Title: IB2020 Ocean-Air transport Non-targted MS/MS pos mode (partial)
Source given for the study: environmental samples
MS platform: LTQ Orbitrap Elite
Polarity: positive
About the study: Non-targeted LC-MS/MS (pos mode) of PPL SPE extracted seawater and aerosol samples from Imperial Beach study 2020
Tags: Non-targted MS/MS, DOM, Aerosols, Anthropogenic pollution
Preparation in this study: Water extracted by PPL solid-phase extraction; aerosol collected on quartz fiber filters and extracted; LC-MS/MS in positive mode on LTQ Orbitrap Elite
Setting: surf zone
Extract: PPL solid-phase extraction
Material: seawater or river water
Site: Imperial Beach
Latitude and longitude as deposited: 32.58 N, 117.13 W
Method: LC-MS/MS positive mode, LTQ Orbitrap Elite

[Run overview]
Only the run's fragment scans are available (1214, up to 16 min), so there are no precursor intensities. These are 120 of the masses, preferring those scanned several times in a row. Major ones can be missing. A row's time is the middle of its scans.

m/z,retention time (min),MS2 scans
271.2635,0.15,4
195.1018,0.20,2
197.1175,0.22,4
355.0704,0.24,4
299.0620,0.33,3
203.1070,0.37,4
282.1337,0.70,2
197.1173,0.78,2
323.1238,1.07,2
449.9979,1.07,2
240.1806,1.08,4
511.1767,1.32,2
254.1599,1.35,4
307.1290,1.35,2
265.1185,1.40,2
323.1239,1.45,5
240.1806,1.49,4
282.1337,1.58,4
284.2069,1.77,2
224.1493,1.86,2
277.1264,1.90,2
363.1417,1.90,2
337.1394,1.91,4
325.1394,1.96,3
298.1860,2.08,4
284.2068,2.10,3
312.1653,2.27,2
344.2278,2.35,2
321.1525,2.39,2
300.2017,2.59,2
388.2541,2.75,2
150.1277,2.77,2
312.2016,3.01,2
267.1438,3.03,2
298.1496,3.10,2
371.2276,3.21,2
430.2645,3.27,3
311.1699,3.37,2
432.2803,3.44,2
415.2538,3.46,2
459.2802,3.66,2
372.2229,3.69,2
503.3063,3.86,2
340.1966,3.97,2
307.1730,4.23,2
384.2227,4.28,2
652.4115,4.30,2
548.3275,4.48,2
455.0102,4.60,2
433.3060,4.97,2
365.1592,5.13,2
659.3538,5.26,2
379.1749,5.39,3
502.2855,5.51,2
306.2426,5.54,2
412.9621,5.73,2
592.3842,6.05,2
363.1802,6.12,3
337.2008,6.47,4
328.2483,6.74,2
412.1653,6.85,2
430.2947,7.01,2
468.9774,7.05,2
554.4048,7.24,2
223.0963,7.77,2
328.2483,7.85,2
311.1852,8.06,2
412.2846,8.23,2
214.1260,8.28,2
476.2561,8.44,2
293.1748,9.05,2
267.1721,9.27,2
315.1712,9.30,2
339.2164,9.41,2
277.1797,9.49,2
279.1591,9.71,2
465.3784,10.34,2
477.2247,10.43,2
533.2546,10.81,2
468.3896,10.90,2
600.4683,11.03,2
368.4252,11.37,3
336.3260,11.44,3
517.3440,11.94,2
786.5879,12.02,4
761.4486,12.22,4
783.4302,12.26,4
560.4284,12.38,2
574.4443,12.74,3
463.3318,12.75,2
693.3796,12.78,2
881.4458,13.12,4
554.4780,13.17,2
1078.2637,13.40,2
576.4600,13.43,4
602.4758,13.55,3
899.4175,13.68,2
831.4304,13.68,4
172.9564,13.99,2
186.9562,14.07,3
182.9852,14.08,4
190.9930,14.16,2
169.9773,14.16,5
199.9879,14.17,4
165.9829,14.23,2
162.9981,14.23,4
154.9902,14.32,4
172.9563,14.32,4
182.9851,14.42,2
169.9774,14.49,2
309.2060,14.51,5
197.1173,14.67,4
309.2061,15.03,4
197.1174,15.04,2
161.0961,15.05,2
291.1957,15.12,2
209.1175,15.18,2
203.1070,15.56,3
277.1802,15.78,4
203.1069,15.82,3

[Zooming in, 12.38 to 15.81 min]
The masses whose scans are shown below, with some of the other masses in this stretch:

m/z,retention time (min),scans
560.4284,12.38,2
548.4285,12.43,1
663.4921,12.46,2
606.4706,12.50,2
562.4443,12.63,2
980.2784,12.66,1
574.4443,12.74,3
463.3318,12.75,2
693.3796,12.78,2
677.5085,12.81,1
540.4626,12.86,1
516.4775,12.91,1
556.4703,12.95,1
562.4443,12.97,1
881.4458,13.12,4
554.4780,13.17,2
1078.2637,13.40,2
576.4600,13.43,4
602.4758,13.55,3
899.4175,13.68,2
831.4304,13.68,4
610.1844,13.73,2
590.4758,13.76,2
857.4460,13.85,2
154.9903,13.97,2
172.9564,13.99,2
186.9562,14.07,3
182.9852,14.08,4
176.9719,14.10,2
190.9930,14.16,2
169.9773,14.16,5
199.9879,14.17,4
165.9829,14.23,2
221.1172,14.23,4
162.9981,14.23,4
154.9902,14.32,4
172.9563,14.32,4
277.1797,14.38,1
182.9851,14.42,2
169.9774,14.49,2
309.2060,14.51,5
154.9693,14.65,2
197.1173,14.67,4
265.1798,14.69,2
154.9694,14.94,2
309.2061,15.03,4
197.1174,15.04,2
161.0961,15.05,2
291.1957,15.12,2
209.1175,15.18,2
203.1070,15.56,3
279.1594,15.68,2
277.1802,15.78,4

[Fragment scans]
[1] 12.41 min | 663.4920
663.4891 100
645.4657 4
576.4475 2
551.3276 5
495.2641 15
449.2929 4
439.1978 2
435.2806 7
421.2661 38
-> [M+Na]+ of C36H68N2O7; a weak lead is Topostin D (D640), CCCCCCCCCCCCCC(CC(=O)NCC(=O)NC(CO)C(=O)O)OC(=O)CCCCCCCCCCCC(C)C or something close to it. Likely class: Carboxylic acids and derivatives. This scan alone may not settle the call.
Annotated peaks: m/z 663.4891 C36H68N2NaO7+ precursor; m/z 435.2806 C22H40N2NaO5+; m/z 421.2661 C21H38N2NaO5+

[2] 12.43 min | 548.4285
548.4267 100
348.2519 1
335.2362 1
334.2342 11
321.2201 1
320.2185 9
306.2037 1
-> C31H59NNaO5+; most likely C31H59NO5 as [M+Na]+. No structure assigned.
Possible structures for C31H59NO5 [M+Na]+ (probability): 2-(8-tridecanoyloxyhexadecanoylamino)acetic acid, CCCCCCCCCCCCC(=O)OC(CCCCCCCC)CCCCCCC(=O)NCC(=O)O (0.08); 2-(8-tetradecanoyloxypentadecanoylamino)acetic acid, CCCCCCCCCCCCCC(=O)OC(CCCCCCC)CCCCCCC(=O)NCC(=O)O (0.04); CCCCCCCCCCCCCC(CC(=O)NCC(=O)O)OC(=O)CCCCCCCCCCCC (in silico) (0.04); not listed (0.84)
Annotated peaks: m/z 548.4267 C31H59NNaO5+ precursor; m/z 334.2342 C18H33NNaO3+; m/z 320.2185 C17H31NNaO3+; m/z 306.2037 C16H29NNaO3+

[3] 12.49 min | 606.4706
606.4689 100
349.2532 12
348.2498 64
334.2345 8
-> Tentative composition C34H65NNaO6+.
Annotated peaks: m/z 606.4689 C34H65NNaO6+ precursor; m/z 348.2498 C19H35NNaO3+; m/z 334.2345 C18H33NNaO3+

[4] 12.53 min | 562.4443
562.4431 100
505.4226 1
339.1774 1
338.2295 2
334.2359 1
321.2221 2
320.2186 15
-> C32H61NNaO5+; most likely C32H61NO5 as [M+Na]+. No structure assigned.
Annotated peaks: m/z 562.4431 C32H61NNaO5+ precursor; m/z 505.4226 C32H57O4+; m/z 338.2295 C17H33NNaO4+; m/z 320.2186 C17H31NNaO3+

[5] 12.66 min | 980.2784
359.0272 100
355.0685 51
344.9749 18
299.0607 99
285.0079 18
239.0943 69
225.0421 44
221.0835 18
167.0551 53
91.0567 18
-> Reads as siloxane background ion.

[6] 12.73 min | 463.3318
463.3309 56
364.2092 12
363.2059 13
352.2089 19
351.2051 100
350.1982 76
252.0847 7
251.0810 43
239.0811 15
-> [M+H]+ of C30H42N2O2; a weak lead is 1,4-bis(octylamino)anthracene-9,10-dione, CCCCCCCCNc1ccc(NCCCCCCCC)c2c1C(=O)c1ccccc1C2=O or something close to it.
Possible structures for C30H42N2O2 [M+H]+ (probability): 1,4-bis(octylamino)anthracene-9,10-dione, CCCCCCCCNc1ccc(NCCCCCCCC)c2c1C(=O)c1ccccc1C2=O (0.26); 1,4-bis(2-ethylhexylamino)anthracene-9,10-dione, CCCCC(CC)CNc1ccc(NCC(CC)CCCC)c2c1C(=O)c1ccccc1C2=O (0.26); not listed (0.48)
Annotated peaks: m/z 463.3309 C30H43N2O2+ precursor; m/z 363.2059 C23H27N2O2+; m/z 351.2051 C22H27N2O2+; m/z 350.1982 C22H26N2O2+•; m/z 251.0810 C15H11N2O2+; m/z 239.0811 C14H11N2O2+

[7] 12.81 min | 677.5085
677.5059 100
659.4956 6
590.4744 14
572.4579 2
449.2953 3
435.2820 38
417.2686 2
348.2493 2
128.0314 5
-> C37H70N2NaO7+; most likely C37H70N2O7 as [M+Na]+. No structure assigned.
Possible structures for C37H70N2O7 [M+Na]+ (probability): CC(C)CCCCCCCCCCCC(=O)OC(CCCCCCCCCCCC(C)C)CC(=O)NCC(=O)NC(CO)C(=O)O (0.45); NAGlySer 15:0/17:0, CCCCCCCCCCCCCCC(=O)OC(CCCCCCCC)CCCCCCCC(=O)NCC(=O)NC(CO)C(=O)O (0.11); CCCC(C)CCCCCCCCCC(CC(=O)NCC(=O)NC(CO)C(=O)O)OC(=O)CCCCCCCCCCCC(C)C (0.08); CCCCCCCCCCCCCC(=O)OC(CCCCCCCCC)CCCCCCCC(=O)NCC(=O)NC(CO)C(=O)O (0.04); not listed (0.32)
Annotated peaks: m/z 677.5059 C37H70N2NaO7+ precursor; m/z 659.4956 C37H68N2NaO6+ (loss of H2O); m/z 435.2820 C22H40N2NaO5+; m/z 348.2493 C19H35NNaO3+; m/z 128.0314 C3H7NNaO3+

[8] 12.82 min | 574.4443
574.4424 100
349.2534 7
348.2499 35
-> [M+Na]+ of C33H61NO5; a weak lead is CCCCC=CCCCCCCCC(=O)OC(CCCCCCCC)CCCCCCCC(=O)NCC(=O)O or something close to it.
Possible structures for C33H61NO5 [M+Na]+ (probability): CCCCC=CCCCCCCCC(=O)OC(CCCCCCCC)CCCCCCCC(=O)NCC(=O)O (0.20); CC(C)CCCCCCC=CCCC(=O)OC(CCCCCCCCCCCC(C)C)CC(=O)NCC(=O)O (in silico) (0.08); not listed (0.72)
Annotated peaks: m/z 574.4424 C33H61NNaO5+ precursor; m/z 348.2499 C19H35NNaO3+

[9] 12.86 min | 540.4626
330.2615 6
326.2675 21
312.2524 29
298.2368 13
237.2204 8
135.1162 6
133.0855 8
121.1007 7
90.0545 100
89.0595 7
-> C32H62NO5+; most likely C32H61NO5 as [M+H]+. No structure assigned.
Annotated peaks: m/z 326.2675 C19H36NO3+; m/z 312.2524 C18H34NO3+; m/z 298.2368 C17H32NO3+; m/z 237.2204 C16H29O+; m/z 135.1162 C10H15+; m/z 121.1007 C9H13+; m/z 90.0545 C3H8NO2+

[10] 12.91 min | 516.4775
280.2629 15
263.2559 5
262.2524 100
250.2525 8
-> Tentatively the lipid Cer 34:3;O2 (C34H63NO3, [M+H-H2O]+).
Annotated peaks: m/z 280.2629 C18H34NO+; m/z 262.2524 C18H32N+; m/z 250.2525 C17H32N+

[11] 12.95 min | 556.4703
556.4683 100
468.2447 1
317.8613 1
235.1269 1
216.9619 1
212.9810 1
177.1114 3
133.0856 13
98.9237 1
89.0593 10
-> Fragments with one fitting formula: 133.0856 C6H13O3+, 89.0593 C4H9O2+. Commonly read as 133.0856 (polyethylene glycol unit), 89.0593 (polyethylene glycol unit), though other structures fit. No confident formula. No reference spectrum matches.

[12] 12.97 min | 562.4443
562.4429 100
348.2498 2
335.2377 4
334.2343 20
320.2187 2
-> C32H61NNaO5+; most likely C32H61NO5 as [M+Na]+. No structure assigned.
Possible structures for C32H61NO5 [M+Na]+ (probability): 2-(8-tetradecanoyloxyhexadecanoylamino)acetic acid, CCCCCCCCCCCCCC(=O)OC(CCCCCCCC)CCCCCCC(=O)NCC(=O)O (0.14); CC(C)CCCCCCCCCCC(=O)OC(CCCCCCCCCCC(C)C)CC(=O)NCC(=O)O (0.07); CCCCCCCCCCCCCC(=O)OC(CCCCCCCCCCCCC)CC(=O)NCC(=O)O (in silico) (0.06); not listed (0.73)
Annotated peaks: m/z 562.4429 C32H61NNaO5+ precursor; m/z 348.2498 C19H35NNaO3+; m/z 334.2343 C18H33NNaO3+; m/z 320.2187 C17H31NNaO3+

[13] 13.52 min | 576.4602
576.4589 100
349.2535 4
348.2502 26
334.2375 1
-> C33H63NNaO5+; most likely C33H63NO5 as [M+Na]+. No structure assigned. Likely class: Carboxylic acids and derivatives.
Possible structures for C33H63NO5 [M+Na]+ (probability): CC(C)CCCCCCCCCCCC(CC(=O)NCC(=O)O)OC(=O)CCCCCCCCCCC(C)C (0.19); 2-(9-tetradecanoyloxyheptadecanoylamino)acetic acid, CCCCCCCCCCCCCC(=O)OC(CCCCCCCC)CCCCCCCC(=O)NCC(=O)O (0.09); CCCCCCCCCCCCCC(=O)OC(CCCCCCCCCCCC(C)C)CC(=O)NCC(=O)O (0.04); not listed (0.68)
Annotated peaks: m/z 576.4589 C33H63NNaO5+ precursor; m/z 348.2502 C19H35NNaO3+

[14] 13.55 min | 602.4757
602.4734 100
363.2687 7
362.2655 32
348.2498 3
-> C35H65NNaO5+; most likely C35H65NO5 as [M+Na]+. No structure assigned.
Possible structures for C35H65NO5 [M+Na]+ (probability): COC(=O)CNC(=O)CC(CCCCCCCCCCCC(C)C)OC(=O)CCC=CCCCCCCCC(C)C (0.13); 2-[9-[(Z)-pentadec-9-enoyl]oxyoctadecanoylamino]acetic acid, CCCCCC=CCCCCCCCC(=O)OC(CCCCCCCCC)CCCCCCCC(=O)NCC(=O)O (0.12); CC(C)CCCCCCCC=CCCC(=O)OC(CCCCCCCCCCCCC(C)C)CC(=O)NCC(=O)O (in silico) (0.07); not listed (0.68)
Annotated peaks: m/z 602.4734 C35H65NNaO5+ precursor; m/z 362.2655 C20H37NNaO3+; m/z 348.2498 C19H35NNaO3+

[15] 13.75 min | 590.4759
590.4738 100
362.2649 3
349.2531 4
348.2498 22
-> C34H65NNaO5+; most likely C34H65NO5 as [M+Na]+. No structure assigned.
Annotated peaks: m/z 590.4738 C34H65NNaO5+ precursor; m/z 362.2649 C20H37NNaO3+; m/z 348.2498 C19H35NNaO3+

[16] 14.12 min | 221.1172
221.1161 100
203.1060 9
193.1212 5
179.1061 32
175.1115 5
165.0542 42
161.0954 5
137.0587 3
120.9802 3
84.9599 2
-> The ion is C13H17O3+.
Annotated peaks: m/z 221.1161 C13H17O3+ precursor; m/z 203.1060 C13H15O2+ (loss of H2O); m/z 193.1212 C12H17O2+ (loss of CO); m/z 179.1061 C11H15O2+ (loss of C2H2O); m/z 175.1115 C12H15O+ (loss of CH2O2); m/z 165.0542 C9H9O3+ (loss of C4H8); m/z 161.0954 C11H13O+ (loss of C2H4O2); m/z 137.0587 C8H9O2+ (loss of C5H8O)

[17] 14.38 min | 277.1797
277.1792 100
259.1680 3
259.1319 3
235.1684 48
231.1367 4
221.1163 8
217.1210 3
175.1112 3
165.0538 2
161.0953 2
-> The ion is C17H25O3+.
Annotated peaks: m/z 277.1792 C17H25O3+ precursor; m/z 259.1680 C17H23O2+ (loss of H2O); m/z 235.1684 C15H23O2+ (loss of C2H2O); m/z 231.1367 C15H19O2+ (loss of C2H6O); m/z 221.1163 C13H17O3+ (loss of C4H8); m/z 217.1210 C14H17O2+ (loss of C3H8O); m/z 175.1112 C12H15O+; m/z 165.0538 C9H9O3+; m/z 161.0953 C11H13O+

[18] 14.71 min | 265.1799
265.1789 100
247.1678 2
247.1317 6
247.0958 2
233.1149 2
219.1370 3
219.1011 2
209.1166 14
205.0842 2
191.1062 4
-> C16H25O3+; most likely C16H24O3 as [M+H]+. No structure assigned.
Annotated peaks: m/z 265.1789 C16H25O3+ precursor; m/z 247.1678 C16H23O2+ (loss of H2O); m/z 219.1370 C14H19O2+ (loss of C2H6O); m/z 209.1166 C12H17O3+ (loss of C4H8); m/z 191.1062 C12H15O2+ (loss of C4H10O)

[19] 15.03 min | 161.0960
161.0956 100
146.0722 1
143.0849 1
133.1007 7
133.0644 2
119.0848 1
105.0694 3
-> The ion is C11H13O+. May be an in-source fragment.
Annotated peaks: m/z 161.0956 C11H13O+ precursor; m/z 146.0722 C10H10O+•; m/z 143.0849 C11H11+ (loss of H2O); m/z 133.1007 C10H13+ (loss of CO); m/z 133.0644 C9H9O+ (loss of C2H4); m/z 119.0848 C9H11+ (loss of C2H2O); m/z 105.0694 C8H9+ (loss of C3H4O)

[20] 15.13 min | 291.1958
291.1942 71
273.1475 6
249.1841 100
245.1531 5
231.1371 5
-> Tentative composition C18H27O3+. This scan alone may not settle the call.
Annotated peaks: m/z 291.1942 C18H27O3+ precursor; m/z 249.1841 C16H25O2+ (loss of C2H2O); m/z 245.1531 C16H21O2+ (loss of C2H6O); m/z 231.1371 C15H19O2+ (loss of C3H8O)

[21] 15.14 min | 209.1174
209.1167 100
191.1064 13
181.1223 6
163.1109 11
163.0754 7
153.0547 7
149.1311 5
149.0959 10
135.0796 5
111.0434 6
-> The ion is C12H17O3+.
Annotated peaks: m/z 209.1167 C12H17O3+ precursor; m/z 191.1064 C12H15O2+ (loss of H2O); m/z 181.1223 C11H17O2+ (loss of CO); m/z 163.1109 C11H15O+ (loss of CH2O2); m/z 163.0754 C10H11O2+ (loss of C2H6O); m/z 153.0547 C8H9O3+ (loss of C4H8); m/z 149.0959 C10H13O+ (loss of C2H4O2); m/z 135.0796 C9H11O+ (loss of C3H6O2); m/z 111.0434 C6H7O2+ (loss of C6H10O)

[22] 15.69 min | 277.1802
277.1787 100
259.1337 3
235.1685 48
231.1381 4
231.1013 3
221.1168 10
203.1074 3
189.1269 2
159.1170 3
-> The ion is C17H25O3+.
Possible structures for C17H24O3 [M+H]+ (probability): (2,6-ditert-butyl-4-formylphenyl) acetate, CC(=O)Oc1c(C(C)(C)C)cc(C=O)cc1C(C)(C)C (0.09); 1-(3,5-ditert-butyl-4-hydroxyphenyl)propane-1,2-dione, CC(=O)C(=O)c1cc(C(C)(C)C)c(O)c(C(C)(C)C)c1 (0.06); (2,4-ditert-butyl-6-formylphenyl) acetate, CC(=O)Oc1c(C=O)cc(C(C)(C)C)cc1C(C)(C)C (0.04); 3,5-Di-tert-butyl-4-hydroxycinnamic acid, (E)-, CC(C)(C)c1cc(C=CC(=O)O)cc(C(C)(C)C)c1O (0.04); not listed (0.77)
Annotated peaks: m/z 277.1787 C17H25O3+ precursor; m/z 235.1685 C15H23O2+ (loss of C2H2O); m/z 231.1381 C15H19O2+ (loss of C2H6O); m/z 221.1168 C13H17O3+ (loss of C4H8); m/z 189.1269 C13H17O+ (loss of C4H8O2); m/z 159.1170 C12H15+

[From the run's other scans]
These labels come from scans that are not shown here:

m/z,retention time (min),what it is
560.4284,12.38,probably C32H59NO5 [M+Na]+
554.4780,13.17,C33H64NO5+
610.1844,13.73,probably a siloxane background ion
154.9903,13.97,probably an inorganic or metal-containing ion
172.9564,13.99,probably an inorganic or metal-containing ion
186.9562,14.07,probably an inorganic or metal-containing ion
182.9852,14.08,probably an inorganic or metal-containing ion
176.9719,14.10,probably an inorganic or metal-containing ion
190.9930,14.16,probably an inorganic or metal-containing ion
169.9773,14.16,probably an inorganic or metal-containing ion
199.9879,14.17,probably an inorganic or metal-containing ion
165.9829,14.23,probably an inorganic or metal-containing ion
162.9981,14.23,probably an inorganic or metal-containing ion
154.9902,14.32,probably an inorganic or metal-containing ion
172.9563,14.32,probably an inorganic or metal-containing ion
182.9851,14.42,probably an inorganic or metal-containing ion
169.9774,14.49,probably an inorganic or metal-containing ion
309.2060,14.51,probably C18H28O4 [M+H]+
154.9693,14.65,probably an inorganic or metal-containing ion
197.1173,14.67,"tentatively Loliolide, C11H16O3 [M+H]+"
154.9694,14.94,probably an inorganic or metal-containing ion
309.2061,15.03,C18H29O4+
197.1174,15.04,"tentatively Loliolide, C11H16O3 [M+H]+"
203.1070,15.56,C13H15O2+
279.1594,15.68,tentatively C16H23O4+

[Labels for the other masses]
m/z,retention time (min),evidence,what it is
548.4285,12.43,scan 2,probably C31H59NO5 [M+Na]+
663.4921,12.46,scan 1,"tentatively Topostin D (D640) or an isomer, C36H68N2O7 [M+Na]+"
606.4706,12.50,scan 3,tentatively C34H65NNaO6+
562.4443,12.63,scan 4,probably C32H61NO5 [M+Na]+
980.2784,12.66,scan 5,probably a siloxane background ion
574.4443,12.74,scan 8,"tentatively CCCCC=CCCCCCCCC(=O)OC(CCCCCCCC)CCCCCCCC(=O)NCC(=O)O or an isomer, C33H61NO5 [M+Na]+"
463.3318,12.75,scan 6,"tentatively 1,4-bis(octylamino)anthracene-9,10-dione or an isomer, C30H42N2O2 [M+H]+, usually a lab contaminant"
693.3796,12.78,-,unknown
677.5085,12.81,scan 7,probably C37H70N2O7 [M+Na]+
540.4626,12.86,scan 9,probably C32H61NO5 [M+H]+
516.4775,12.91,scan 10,"tentatively Cer 34:3;O2, C34H63NO3 [M+H-H2O]+"
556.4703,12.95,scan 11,unknown
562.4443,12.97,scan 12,probably C32H61NO5 [M+Na]+
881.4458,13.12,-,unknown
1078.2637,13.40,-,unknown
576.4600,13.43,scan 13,probably C33H63NO5 [M+Na]+
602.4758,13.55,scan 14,probably C35H65NO5 [M+Na]+
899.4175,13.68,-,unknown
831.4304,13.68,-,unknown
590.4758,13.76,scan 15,probably C34H65NO5 [M+Na]+
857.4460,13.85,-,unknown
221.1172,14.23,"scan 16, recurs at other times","C13H17O3+ (perhaps background, or a peak's tail)"
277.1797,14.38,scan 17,C17H25O3+
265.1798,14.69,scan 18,probably C16H24O3 [M+H]+
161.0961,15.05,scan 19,C11H13O+
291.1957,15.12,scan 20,tentatively C18H27O3+
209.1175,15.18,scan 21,C12H17O3+
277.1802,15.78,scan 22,C17H25O3+